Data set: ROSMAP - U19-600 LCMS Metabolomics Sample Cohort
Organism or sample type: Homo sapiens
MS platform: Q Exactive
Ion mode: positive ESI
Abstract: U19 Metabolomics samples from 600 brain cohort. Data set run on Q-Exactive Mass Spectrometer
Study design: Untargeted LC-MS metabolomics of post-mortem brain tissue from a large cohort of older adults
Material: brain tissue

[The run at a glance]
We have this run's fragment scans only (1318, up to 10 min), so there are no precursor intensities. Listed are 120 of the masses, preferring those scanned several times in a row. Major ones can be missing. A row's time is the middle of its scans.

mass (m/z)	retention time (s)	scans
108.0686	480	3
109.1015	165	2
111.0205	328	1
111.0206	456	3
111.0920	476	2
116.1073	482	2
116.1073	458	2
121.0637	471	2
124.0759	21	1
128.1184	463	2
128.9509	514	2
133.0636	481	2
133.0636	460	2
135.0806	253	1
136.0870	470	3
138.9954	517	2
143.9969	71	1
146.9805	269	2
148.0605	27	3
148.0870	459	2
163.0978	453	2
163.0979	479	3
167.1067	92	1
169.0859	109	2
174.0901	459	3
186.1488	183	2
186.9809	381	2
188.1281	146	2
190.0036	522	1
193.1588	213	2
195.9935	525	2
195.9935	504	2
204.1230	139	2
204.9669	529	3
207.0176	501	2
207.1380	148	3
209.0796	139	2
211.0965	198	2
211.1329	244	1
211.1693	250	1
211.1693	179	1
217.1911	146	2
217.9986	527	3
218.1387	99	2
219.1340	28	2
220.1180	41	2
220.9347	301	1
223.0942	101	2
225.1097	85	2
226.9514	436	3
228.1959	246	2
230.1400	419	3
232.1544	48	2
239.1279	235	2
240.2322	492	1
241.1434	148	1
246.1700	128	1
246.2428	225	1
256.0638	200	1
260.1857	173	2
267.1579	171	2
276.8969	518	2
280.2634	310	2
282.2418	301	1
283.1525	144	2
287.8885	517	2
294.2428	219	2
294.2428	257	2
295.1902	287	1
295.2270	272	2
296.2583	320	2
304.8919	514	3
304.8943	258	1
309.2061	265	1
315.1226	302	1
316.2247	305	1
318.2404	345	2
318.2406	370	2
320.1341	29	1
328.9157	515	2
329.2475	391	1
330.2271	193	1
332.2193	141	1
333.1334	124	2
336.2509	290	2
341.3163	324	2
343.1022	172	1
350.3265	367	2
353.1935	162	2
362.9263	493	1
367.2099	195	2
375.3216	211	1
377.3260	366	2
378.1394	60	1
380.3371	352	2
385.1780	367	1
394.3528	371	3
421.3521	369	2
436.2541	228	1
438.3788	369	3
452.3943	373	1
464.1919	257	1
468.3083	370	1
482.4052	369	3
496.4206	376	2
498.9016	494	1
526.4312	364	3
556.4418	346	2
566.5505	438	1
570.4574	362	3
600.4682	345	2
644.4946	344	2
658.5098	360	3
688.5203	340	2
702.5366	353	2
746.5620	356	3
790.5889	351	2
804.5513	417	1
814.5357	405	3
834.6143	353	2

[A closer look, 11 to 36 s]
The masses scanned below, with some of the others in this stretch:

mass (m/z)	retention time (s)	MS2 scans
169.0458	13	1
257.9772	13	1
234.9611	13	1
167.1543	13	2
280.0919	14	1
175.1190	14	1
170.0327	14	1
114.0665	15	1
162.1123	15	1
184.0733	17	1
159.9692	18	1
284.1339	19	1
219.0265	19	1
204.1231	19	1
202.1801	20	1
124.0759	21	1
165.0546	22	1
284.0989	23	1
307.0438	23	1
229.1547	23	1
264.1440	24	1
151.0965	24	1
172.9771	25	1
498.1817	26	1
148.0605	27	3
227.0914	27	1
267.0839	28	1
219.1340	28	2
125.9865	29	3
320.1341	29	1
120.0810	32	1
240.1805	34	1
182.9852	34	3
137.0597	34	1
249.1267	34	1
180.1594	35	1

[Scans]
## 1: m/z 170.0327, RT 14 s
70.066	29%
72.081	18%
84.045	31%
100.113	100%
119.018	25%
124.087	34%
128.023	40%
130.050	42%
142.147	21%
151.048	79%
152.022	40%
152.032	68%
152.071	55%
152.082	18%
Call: Ion formula probably C4H9KN3O2+. This ion alone may not settle the call. Some main peaks are unassigned, so the spectrum may be mixed.

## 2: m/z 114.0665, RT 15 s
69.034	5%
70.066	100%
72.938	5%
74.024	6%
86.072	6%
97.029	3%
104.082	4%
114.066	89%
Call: Composition C4H8N3O+; not identified further.

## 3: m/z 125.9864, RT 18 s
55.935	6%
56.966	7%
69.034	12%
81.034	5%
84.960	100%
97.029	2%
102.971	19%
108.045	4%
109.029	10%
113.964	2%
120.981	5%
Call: Probably not a sample metabolite as such: calcium adduct ion, CaC3H4NO2+.

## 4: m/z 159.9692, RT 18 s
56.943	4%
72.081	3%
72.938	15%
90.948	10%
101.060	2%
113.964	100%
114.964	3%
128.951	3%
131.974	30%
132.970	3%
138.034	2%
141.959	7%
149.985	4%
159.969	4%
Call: Reads as inorganic or metal-containing ion.

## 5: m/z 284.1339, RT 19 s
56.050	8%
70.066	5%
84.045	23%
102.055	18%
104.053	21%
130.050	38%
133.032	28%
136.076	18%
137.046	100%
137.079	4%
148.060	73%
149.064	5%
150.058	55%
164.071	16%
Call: Composition C10H22NO8+; not identified further. This ion alone may not settle the call.

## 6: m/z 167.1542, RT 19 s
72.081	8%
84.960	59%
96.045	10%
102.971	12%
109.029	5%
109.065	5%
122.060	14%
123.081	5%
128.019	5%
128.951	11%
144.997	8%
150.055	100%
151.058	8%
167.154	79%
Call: Ion formula probably C10H19N2+. This spectrum alone may not be enough to confirm it. Some main peaks are unassigned, so the spectrum may be mixed.

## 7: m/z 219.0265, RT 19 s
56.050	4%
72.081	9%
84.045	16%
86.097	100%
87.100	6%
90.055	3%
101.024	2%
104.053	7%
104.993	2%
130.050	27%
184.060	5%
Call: Fragments with one fitting formula: 130.050 C5H8NO3+, 84.045 C4H6NO+. No formula scored well. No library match.

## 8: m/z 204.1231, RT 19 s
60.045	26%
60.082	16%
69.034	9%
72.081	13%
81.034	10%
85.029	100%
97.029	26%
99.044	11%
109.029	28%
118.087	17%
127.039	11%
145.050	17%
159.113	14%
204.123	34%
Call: Precursor loses C3H9N to 145.050, C5H8O4 to 72.081. Formula candidates: C9H18NO4+ 0.76. If C9H18NO4+: peaks explained: 145.050 C6H9O4+, 127.039 C6H7O3+, 118.087 C5H12NO2+, 109.029 C6H5O2+, 99.044 C5H7O2+, 97.029 C5H5O2+, 85.029 C4H5O2+, 81.034 C5H5O+, 72.081 C4H10N+, 69.034 C4H5O+, 60.082 C3H10N+, 60.045 C2H6NO+. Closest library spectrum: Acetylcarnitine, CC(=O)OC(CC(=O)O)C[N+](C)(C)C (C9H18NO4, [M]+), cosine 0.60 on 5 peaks; too weak to name it.

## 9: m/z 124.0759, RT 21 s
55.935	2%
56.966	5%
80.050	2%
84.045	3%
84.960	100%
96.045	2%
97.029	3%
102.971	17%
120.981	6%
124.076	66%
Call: Ion formula probably C7H10NO+. This spectrum alone may not be enough to confirm it. Some main peaks are unassigned, so the spectrum may be mixed.

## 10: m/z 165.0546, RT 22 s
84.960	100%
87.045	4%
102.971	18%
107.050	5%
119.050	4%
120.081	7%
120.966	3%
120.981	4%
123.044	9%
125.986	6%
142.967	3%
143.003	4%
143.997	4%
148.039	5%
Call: Probably not a sample metabolite as such: calcium adduct ion, CaC3H13N2O3+.

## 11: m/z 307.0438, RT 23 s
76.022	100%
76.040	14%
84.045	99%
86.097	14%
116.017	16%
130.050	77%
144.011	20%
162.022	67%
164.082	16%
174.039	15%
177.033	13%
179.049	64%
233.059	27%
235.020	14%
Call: Ion formula probably C10H12KN4O5+. This ion alone may not settle the call.

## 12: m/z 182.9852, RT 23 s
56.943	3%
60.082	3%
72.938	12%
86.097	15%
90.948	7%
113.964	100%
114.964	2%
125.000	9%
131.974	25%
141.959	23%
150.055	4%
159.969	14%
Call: Reads as inorganic or metal-containing ion.

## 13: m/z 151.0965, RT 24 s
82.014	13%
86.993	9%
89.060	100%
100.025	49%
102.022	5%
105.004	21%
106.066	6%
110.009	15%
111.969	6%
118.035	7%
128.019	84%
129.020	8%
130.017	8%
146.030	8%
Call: [M+H]+ of C6H14O4, probably Triethylene glycol, OCCOCCOCCO. Some main peaks are unassigned, so the spectrum may be mixed.

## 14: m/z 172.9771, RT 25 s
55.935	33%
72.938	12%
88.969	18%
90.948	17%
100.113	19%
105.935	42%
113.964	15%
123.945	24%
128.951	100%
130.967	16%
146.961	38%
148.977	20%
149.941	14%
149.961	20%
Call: Reads as inorganic or metal-containing ion.

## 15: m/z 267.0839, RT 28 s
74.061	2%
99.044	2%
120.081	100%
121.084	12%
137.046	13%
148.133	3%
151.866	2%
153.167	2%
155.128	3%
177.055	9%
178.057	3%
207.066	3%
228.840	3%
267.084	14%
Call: Fragments with one fitting formula: 137.046 C5H5N4O+, 120.081 C8H10N+. Formula candidates: C9H11N6O4+ 0.30. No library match.

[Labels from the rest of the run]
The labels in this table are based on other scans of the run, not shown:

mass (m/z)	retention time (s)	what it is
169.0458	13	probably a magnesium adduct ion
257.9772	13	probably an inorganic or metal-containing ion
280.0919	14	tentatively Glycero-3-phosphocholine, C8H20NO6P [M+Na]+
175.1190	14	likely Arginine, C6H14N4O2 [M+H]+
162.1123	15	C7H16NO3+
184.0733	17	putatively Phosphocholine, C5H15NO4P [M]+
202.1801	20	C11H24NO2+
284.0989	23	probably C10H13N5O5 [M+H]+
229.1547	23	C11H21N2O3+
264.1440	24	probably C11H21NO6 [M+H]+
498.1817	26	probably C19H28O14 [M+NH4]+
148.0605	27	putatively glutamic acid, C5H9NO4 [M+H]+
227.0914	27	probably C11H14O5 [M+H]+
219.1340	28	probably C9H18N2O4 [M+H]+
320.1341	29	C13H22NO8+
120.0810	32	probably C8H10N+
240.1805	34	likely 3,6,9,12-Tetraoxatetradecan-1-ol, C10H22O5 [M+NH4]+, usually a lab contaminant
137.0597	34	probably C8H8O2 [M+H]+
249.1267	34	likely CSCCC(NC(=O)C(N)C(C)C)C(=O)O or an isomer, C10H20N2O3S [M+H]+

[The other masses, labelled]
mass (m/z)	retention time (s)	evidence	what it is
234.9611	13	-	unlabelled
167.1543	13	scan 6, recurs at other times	tentatively C10H19N2+ (the spectrum may be mixed) (perhaps background, or a peak's tail)
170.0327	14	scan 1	tentatively C4H9KN3O2+ (the spectrum may be mixed)
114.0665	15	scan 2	probably C4H8N3O+
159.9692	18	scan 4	probably an inorganic or metal-containing ion
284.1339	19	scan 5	probably C10H22NO8+
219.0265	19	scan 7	unlabelled
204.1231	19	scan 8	unlabelled
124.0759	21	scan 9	tentatively C7H10NO+ (the spectrum may be mixed)
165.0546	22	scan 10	probably a calcium adduct ion
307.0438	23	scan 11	tentatively C10H12KN4O5+
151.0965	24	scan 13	likely Triethylene glycol, C6H14O4 [M+H]+ (the spectrum may be mixed), usually a lab contaminant
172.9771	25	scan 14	probably an inorganic or metal-containing ion
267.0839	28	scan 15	unlabelled
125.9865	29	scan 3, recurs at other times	probably a calcium adduct ion (perhaps background, or a peak's tail)
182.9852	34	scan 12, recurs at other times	probably an inorganic or metal-containing ion (perhaps background, or a peak's tail)
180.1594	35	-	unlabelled